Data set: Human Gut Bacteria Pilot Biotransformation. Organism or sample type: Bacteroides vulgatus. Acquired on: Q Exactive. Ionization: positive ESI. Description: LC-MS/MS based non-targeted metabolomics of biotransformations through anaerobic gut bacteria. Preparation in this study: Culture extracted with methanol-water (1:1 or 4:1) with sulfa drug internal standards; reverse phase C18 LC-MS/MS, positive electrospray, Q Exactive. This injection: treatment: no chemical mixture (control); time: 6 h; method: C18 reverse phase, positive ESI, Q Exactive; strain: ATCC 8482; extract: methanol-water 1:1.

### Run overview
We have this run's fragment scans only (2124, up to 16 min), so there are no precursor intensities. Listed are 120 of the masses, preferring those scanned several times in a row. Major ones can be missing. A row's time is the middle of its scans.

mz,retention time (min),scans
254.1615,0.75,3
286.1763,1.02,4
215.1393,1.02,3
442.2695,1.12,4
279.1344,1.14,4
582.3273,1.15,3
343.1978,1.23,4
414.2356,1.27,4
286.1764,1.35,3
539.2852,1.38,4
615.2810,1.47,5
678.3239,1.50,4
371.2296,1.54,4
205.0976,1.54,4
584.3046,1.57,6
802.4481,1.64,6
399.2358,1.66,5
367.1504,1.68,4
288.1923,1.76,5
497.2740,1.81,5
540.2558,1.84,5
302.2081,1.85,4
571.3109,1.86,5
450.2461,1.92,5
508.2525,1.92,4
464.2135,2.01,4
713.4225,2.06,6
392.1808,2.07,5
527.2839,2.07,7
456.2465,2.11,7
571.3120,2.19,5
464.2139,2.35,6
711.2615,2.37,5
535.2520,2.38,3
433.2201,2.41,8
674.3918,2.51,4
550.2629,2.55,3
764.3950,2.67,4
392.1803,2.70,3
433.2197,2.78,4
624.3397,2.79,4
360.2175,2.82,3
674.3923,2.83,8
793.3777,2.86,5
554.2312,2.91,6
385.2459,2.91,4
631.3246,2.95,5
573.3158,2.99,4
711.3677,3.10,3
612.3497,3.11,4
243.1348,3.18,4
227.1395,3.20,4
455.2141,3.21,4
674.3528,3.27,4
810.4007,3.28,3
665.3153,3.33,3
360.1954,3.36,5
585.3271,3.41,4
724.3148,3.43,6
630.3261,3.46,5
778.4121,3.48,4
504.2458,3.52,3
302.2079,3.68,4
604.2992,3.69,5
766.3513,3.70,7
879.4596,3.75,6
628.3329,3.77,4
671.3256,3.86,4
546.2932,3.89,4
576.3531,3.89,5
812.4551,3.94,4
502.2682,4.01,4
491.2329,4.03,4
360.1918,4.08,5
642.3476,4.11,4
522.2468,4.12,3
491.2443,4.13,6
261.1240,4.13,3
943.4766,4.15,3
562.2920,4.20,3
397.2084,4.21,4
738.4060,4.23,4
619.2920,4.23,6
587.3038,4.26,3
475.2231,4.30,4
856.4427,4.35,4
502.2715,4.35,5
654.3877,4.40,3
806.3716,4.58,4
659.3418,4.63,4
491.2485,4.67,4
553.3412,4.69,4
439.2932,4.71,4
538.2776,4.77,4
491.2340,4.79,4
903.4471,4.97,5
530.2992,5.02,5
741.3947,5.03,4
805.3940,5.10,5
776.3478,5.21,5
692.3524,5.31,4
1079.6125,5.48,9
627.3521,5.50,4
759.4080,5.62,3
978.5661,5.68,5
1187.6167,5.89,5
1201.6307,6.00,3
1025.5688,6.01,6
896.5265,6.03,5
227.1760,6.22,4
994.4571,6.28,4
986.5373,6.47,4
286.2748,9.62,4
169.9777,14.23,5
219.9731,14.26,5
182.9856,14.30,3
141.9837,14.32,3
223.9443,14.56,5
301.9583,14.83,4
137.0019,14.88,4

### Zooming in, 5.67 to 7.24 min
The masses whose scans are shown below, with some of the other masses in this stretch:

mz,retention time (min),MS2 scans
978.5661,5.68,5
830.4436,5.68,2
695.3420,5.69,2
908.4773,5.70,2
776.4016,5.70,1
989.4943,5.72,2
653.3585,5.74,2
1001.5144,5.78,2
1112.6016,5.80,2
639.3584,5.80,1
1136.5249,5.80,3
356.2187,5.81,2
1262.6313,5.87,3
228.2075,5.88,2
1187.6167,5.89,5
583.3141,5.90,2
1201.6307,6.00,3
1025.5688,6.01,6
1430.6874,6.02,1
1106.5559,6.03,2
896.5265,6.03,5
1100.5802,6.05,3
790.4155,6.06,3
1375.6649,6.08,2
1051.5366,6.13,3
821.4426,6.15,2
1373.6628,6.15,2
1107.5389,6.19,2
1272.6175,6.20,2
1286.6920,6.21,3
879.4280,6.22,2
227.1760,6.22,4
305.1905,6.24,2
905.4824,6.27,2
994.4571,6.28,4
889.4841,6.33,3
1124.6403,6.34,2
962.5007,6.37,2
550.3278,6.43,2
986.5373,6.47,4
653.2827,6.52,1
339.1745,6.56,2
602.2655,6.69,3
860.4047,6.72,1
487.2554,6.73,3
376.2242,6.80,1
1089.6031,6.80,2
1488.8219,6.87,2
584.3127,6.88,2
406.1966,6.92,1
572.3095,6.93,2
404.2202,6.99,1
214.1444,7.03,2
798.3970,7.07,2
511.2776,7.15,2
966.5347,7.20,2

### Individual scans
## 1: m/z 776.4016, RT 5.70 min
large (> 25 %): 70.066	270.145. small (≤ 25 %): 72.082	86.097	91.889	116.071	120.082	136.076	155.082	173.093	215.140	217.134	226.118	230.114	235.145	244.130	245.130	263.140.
Fragments with one fitting formula: 173.093 C7H13N2O3+, 155.082 C7H11N2O2+, 136.076 C8H10NO+, 116.071 C5H10NO2+, 86.097 C5H12N+, 72.082 C4H10N+, 70.066 C4H8N+.

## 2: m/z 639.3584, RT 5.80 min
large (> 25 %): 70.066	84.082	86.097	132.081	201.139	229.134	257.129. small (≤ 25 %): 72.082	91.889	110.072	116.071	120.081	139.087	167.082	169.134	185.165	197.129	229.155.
Fragments with one fitting formula: 169.134 C9H17N2O+, 167.082 C8H11N2O2+, 132.081 C9H10N+, 120.081 C8H10N+, 116.071 C5H10NO2+, 110.072 C5H8N3+, 86.097 C5H12N+, 84.082 C5H10N+, 72.082 C4H10N+, 70.066 C4H8N+.

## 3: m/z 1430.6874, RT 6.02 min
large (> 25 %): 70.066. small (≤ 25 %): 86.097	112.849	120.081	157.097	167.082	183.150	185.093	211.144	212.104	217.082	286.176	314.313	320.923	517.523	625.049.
Fragments with one fitting formula: 167.082 C8H11N2O2+, 157.097 C7H13N2O2+, 120.081 C8H10N+, 86.097 C5H12N+, 70.066 C4H8N+.

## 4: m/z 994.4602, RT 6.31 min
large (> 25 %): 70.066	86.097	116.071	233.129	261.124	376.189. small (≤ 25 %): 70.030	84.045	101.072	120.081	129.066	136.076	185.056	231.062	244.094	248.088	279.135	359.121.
Fragments with one fitting formula: 136.076 C8H10NO+, 129.066 C5H9N2O2+, 120.081 C8H10N+, 116.071 C5H10NO2+, 101.072 C4H9N2O+, 86.097 C5H12N+, 70.066 C4H8N+.

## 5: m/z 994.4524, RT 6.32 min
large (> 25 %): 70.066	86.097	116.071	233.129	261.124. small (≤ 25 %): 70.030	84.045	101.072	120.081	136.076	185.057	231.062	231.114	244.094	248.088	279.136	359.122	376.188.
Fragments with one fitting formula: 136.076 C8H10NO+, 120.081 C8H10N+, 116.071 C5H10NO2+, 101.072 C4H9N2O+, 86.097 C5H12N+, 84.045 C4H6NO+, 70.066 C4H8N+, 70.030 C3H4NO+.

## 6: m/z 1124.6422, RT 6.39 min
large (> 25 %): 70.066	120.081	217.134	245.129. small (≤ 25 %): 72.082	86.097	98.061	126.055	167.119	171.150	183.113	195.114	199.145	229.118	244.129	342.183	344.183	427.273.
Fragments with one fitting formula: 171.150 C9H19N2O+, 167.119 C9H15N2O+, 126.055 C6H8NO2+, 120.081 C8H10N+, 98.061 C5H8NO+, 86.097 C5H12N+, 72.082 C4H10N+, 70.066 C4H8N+.

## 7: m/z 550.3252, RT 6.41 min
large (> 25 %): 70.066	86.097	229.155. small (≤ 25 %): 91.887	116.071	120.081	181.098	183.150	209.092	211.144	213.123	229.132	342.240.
Fragments with one fitting formula: 86.097 C5H12N+, 70.066 C4H8N+.

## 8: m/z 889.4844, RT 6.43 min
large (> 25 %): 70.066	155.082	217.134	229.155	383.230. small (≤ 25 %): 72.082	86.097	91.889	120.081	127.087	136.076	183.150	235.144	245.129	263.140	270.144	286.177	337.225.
[M+H]+ of C46H64N8O10; a weak lead is CCC(C)C(NC(=O)C1CCCN1C(=O)CNC(=O)C1CCCN1C(=O)C(Cc1ccccc1)NC(=O)C1CCCN1C(=O)C(Cc1ccc(O)cc1)NC(=O)C(N)C(C)C)C(=O)O or something close to it. Estimated probability 0.52.
Assigned peaks:
  286.177 C13H24N3O4+
  263.140 C14H19N2O3+
  245.129 C14H17N2O2+
  235.144 C13H19N2O2+
  229.155 C11H21N2O3+
  217.134 C13H17N2O+
  183.150 C10H19N2O+
  155.082 C7H11N2O2+
  136.076 C8H10NO+
  127.087 C6H11N2O+
  120.081 C8H10N+
  86.097 C5H12N+
  72.082 C4H10N+
  70.066 C4H8N+
Chance of each structure for C46H64N8O10 [M+H]+:
  0.23 CCC(C)C(NC(=O)C1CCCN1C(=O)CNC(=O)C1CCCN1C(=O)C(Cc1ccccc1)NC(=O)C1CCCN1C(=O)C(Cc1ccc(O)cc1)NC(=O)C(N)C(C)C)C(=O)O
  0.03 CCC(C)C(NC(=O)C1CCCN1C(=O)CNC(=O)C1CCCN1C(=O)C(Cc1ccccc1)NC(=O)C1CCCN1C(=O)C(NC(=O)C(N)Cc1ccc(O)cc1)C(C)C)C(=O)O (in silico)
  0.74 none of these

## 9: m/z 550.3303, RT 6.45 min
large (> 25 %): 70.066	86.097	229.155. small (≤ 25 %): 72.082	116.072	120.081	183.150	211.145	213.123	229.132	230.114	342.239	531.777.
Fragments with one fitting formula: 86.097 C5H12N+, 70.066 C4H8N+.

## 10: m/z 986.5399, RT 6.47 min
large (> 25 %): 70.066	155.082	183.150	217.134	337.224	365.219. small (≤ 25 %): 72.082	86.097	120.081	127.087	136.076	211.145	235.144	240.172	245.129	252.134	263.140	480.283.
[M+H]+ of C51H71N9O11; a weak lead is CCC(C)C(NC(=O)C1CCCN1C(=O)CNC(=O)C1CCCN1C(=O)C(Cc1ccccc1)NC(=O)C1CCCN1C(=O)C(Cc1ccc(O)cc1)NC(=O)C(N)C(C)C)C(=O)N1CCCC1C(=O)O or something close to it. Estimated probability 0.52.
Assigned peaks:
  263.140 C14H19N2O3+
  252.134 C12H18N3O3+
  245.129 C14H17N2O2+
  240.172 C12H22N3O2+
  235.144 C13H19N2O2+
  217.134 C13H17N2O+
  211.145 C11H19N2O2+
  183.150 C10H19N2O+
  155.082 C7H11N2O2+
  136.076 C8H10NO+
  127.087 C6H11N2O+
  120.081 C8H10N+
  86.097 C5H12N+
  72.082 C4H10N+
  70.066 C4H8N+
Chance of each structure for C51H71N9O11 [M+H]+:
  0.35 CCC(C)C(NC(=O)C1CCCN1C(=O)CNC(=O)C1CCCN1C(=O)C(Cc1ccccc1)NC(=O)C1CCCN1C(=O)C(Cc1ccc(O)cc1)NC(=O)C(N)C(C)C)C(=O)N1CCCC1C(=O)O
  0.65 none of these

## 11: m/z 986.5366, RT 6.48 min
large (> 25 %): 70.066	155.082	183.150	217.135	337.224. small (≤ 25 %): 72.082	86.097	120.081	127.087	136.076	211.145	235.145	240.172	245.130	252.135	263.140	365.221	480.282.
[M+H]+ of C51H71N9O11; a weak lead is CCC(C)C(NC(=O)C1CCCN1C(=O)CNC(=O)C1CCCN1C(=O)C(Cc1ccccc1)NC(=O)C1CCCN1C(=O)C(Cc1ccc(O)cc1)NC(=O)C(N)C(C)C)C(=O)N1CCCC1C(=O)O or something close to it. Estimated probability 0.52.
Assigned peaks:
  263.140 C14H19N2O3+
  252.135 C12H18N3O3+
  245.130 C14H17N2O2+
  240.172 C12H22N3O2+
  235.145 C13H19N2O2+
  217.135 C13H17N2O+
  211.145 C11H19N2O2+
  183.150 C10H19N2O+
  155.082 C7H11N2O2+
  136.076 C8H10NO+
  127.087 C6H11N2O+
  120.081 C8H10N+
  86.097 C5H12N+
  72.082 C4H10N+
  70.066 C4H8N+
Chance of each structure for C51H71N9O11 [M+H]+:
  0.35 CCC(C)C(NC(=O)C1CCCN1C(=O)CNC(=O)C1CCCN1C(=O)C(Cc1ccccc1)NC(=O)C1CCCN1C(=O)C(Cc1ccc(O)cc1)NC(=O)C(N)C(C)C)C(=O)N1CCCC1C(=O)O
  0.65 none of these

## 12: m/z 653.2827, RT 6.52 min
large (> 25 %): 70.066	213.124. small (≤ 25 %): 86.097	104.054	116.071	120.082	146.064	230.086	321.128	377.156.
Fragments with one fitting formula: 116.071 C5H10NO2+, 70.066 C4H8N+.

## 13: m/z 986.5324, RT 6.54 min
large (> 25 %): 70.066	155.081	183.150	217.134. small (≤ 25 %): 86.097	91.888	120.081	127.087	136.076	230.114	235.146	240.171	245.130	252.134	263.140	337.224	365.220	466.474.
[M+H]+ of C51H71N9O11; a weak lead is CCC(C)C(NC(=O)C1CCCN1C(=O)CNC(=O)C1CCCN1C(=O)C(Cc1ccccc1)NC(=O)C1CCCN1C(=O)C(Cc1ccc(O)cc1)NC(=O)C(N)C(C)C)C(=O)N1CCCC1C(=O)O or something close to it. Estimated probability 0.52.
Assigned peaks:
  466.474 C29H60N3O+
  263.140 C14H19N2O3+
  252.134 C10H16N6O2+•
  245.130 C14H17N2O2+
  235.146 C13H19N2O2+
  230.114 C9H16N3O4+
  217.134 C13H17N2O+
  183.150 C10H19N2O+
  155.081 C7H11N2O2+
  136.076 C8H10NO+
  127.087 C6H11N2O+
  120.081 C8H10N+
  86.097 C5H12N+
  70.066 C4H8N+
Chance of each structure for C51H71N9O11 [M+H]+:
  0.35 CCC(C)C(NC(=O)C1CCCN1C(=O)CNC(=O)C1CCCN1C(=O)C(Cc1ccccc1)NC(=O)C1CCCN1C(=O)C(Cc1ccc(O)cc1)NC(=O)C(N)C(C)C)C(=O)N1CCCC1C(=O)O
  0.65 none of these

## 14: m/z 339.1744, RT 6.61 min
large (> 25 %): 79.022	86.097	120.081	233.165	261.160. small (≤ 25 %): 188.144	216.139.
Ranked ion formulas (unconfirmed): C17H27N2O3S+ 0.80. The first would be C17H26N2O3S as [M+H]+. Assuming C17H27N2O3S+: assigned product ions: 261.160 C15H21N2O2+, 233.165 C14H21N2O+, 216.139 C14H18NO+, 188.144 C13H18N+, 120.081 C8H10N+, 86.097 C5H12N+, 79.022 C2H7OS+.

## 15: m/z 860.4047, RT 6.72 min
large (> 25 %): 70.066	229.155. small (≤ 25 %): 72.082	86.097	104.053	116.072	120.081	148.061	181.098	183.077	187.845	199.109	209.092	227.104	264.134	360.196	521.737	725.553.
Fragments with one fitting formula: 120.081 C8H10N+, 86.097 C5H12N+, 70.066 C4H8N+.

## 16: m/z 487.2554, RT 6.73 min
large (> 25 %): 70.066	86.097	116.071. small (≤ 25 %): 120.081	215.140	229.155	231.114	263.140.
Tentative composition C25H35N4O6+. Estimated probability 0.66.
Assigned peaks:
  231.114 C13H15N2O2+
  229.155 C11H21N2O3+
  120.081 C8H10N+
  116.071 C5H10NO2+
  86.097 C5H12N+
  70.066 C4H8N+
Chance of each structure for C25H34N4O6 [M+H]+:
  0.14 CC(C)CC(NC(=O)C(Cc1ccccc1)NC(=O)C1CCC(=O)N1)C(=O)N1CCCC1C(=O)O (in silico)
  0.86 none of these

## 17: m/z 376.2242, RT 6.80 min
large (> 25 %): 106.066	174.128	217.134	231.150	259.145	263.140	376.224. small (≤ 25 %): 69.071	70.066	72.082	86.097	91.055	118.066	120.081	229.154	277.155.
Tentative composition C20H30N3O4+. Estimated probability 0.88. Class: Carboxylic acids and derivatives.
Assigned peaks:
  376.224 precursor
  263.140 C14H19N2O3+
  259.145 C15H19N2O2+
  231.150 C14H19N2O+
  229.154 C11H21N2O3+
  217.134 C13H17N2O+
  174.128 C12H16N+
  120.081 C8H10N+
  118.066 C8H8N+
  106.066 C7H8N+
  91.055 C7H7+
  86.097 C5H12N+
  70.066 C4H8N+
  69.071 C5H9+

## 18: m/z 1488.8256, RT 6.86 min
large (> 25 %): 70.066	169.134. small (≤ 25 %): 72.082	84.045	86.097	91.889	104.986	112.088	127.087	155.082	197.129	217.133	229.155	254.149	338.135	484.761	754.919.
Fragments with one fitting formula: 169.134 C9H17N2O+, 155.082 C7H11N2O2+, 127.087 C6H11N2O+, 70.066 C4H8N+.

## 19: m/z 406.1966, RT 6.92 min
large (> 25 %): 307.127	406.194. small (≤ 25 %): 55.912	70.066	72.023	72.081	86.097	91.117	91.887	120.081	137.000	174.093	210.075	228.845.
Fragments with one fitting formula: 120.081 C8H10N+, 86.097 C5H12N+, 72.081 C4H10N+.

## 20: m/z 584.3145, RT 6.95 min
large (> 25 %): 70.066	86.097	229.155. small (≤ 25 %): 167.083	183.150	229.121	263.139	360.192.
Fragments with one fitting formula: 86.097 C5H12N+, 70.066 C4H8N+.

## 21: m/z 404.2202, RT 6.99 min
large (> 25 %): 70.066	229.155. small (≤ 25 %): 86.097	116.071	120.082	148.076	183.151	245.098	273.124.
C21H30N3O5+; most likely C21H29N3O5 as [M+H]+. No structure assigned. Estimated probability 0.72.
Assigned peaks:
  273.124 C15H17N2O3+
  229.155 C11H21N2O3+
  120.082 C8H10N+
  116.071 C5H10NO2+
  86.097 C5H12N+
  70.066 C4H8N+

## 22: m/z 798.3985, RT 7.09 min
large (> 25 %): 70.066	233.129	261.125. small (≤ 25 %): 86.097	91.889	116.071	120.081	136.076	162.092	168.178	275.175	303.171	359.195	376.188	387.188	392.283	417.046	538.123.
Tentative composition C40H56N5O12+. Estimated probability 0.58.
Assigned peaks:
  392.283 C24H34N5+
  376.188 C19H26N3O5+
  303.171 C17H23N2O3+
  261.125 C14H17N2O3+
  233.129 C13H17N2O2+
  162.092 C10H12NO+
  136.076 C8H10NO+
  120.081 C8H10N+
  116.071 C5H10NO2+
  86.097 C5H12N+
  70.066 C4H8N+

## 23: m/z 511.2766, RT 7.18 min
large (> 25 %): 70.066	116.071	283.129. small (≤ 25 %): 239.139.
C24H39N4O8+; most likely C24H38N4O8 as [M+H]+. No structure assigned. This scan alone may not settle the call. Estimated probability 0.83.
Assigned peaks:
  283.129 C13H19N2O5+
  116.071 C5H10NO2+
  70.066 C4H8N+

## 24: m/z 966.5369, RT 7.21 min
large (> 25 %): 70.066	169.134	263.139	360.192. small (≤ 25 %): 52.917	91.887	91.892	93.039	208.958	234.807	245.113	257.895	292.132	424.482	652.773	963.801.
C48H72N9O12+; most likely C48H71N9O12 as [M+H]+. No structure assigned. This scan alone may not settle the call. Estimated probability 0.70.
Assigned peaks:
  360.192 C19H26N3O4+
  292.132 C15H14N7+
  263.139 C14H19N2O3+
  245.113 C10H17N2O5+
  169.134 C9H17N2O+
  70.066 C4H8N+

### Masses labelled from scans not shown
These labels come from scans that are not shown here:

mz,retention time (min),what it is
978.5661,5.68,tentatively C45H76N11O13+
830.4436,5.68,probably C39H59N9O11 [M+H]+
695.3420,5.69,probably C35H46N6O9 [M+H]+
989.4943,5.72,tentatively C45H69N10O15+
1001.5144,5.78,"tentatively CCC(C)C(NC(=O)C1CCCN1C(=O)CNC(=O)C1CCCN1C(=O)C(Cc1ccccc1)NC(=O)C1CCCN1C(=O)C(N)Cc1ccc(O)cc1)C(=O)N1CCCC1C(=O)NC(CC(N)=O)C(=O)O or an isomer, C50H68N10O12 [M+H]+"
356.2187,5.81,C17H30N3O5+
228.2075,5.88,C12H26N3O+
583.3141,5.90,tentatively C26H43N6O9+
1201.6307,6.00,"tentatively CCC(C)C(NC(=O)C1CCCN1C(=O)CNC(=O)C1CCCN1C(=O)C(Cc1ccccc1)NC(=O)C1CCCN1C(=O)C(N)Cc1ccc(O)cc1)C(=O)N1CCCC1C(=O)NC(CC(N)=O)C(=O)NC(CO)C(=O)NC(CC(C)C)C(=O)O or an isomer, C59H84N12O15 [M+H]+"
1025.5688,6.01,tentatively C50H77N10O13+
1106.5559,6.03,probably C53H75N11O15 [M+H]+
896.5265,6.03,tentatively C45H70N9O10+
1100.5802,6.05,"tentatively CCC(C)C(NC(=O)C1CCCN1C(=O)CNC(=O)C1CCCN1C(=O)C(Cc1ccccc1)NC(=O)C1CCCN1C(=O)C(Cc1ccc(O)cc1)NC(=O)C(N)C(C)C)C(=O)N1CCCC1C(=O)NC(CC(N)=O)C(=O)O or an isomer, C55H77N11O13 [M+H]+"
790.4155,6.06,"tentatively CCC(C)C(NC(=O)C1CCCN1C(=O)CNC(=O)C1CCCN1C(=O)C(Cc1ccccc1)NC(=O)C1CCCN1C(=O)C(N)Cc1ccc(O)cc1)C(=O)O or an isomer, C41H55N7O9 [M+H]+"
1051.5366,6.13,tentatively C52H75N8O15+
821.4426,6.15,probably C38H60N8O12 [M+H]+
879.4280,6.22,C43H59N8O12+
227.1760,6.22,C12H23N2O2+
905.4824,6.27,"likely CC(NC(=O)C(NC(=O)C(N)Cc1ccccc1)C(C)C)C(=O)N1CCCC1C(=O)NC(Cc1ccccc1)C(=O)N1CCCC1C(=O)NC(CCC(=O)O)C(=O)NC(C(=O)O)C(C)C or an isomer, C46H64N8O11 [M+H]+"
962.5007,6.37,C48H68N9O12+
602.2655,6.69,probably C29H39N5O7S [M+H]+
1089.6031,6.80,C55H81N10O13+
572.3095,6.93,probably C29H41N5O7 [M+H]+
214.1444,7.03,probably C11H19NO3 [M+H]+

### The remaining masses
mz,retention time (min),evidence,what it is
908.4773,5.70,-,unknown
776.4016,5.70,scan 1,unknown
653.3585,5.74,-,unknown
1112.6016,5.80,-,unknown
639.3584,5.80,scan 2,unknown
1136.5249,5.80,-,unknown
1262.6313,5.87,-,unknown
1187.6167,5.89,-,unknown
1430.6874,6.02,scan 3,unknown
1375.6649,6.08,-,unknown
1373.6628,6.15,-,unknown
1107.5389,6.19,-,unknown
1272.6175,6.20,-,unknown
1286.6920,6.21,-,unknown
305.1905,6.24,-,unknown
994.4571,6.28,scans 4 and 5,unknown
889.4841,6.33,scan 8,"tentatively CCC(C)C(NC(=O)C1CCCN1C(=O)CNC(=O)C1CCCN1C(=O)C(Cc1ccccc1)NC(=O)C1CCCN1C(=O)C(Cc1ccc(O)cc1)NC(=O)C(N)C(C)C)C(=O)O or an isomer, C46H64N8O10 [M+H]+"
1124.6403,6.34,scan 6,unknown
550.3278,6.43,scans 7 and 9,unknown
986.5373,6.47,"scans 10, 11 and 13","tentatively CCC(C)C(NC(=O)C1CCCN1C(=O)CNC(=O)C1CCCN1C(=O)C(Cc1ccccc1)NC(=O)C1CCCN1C(=O)C(Cc1ccc(O)cc1)NC(=O)C(N)C(C)C)C(=O)N1CCCC1C(=O)O or an isomer, C51H71N9O11 [M+H]+"
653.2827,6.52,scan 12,unknown
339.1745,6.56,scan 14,unknown
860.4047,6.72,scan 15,unknown
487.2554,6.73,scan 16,tentatively C25H35N4O6+
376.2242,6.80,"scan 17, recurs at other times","tentatively C20H30N3O4+ (perhaps background, or a peak's tail)"
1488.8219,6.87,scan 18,unknown
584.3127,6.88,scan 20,unknown
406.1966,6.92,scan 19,unknown
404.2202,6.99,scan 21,probably C21H29N3O5 [M+H]+
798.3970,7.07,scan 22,tentatively C40H56N5O12+
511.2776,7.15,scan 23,probably C24H38N4O8 [M+H]+
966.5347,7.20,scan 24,probably C48H71N9O12 [M+H]+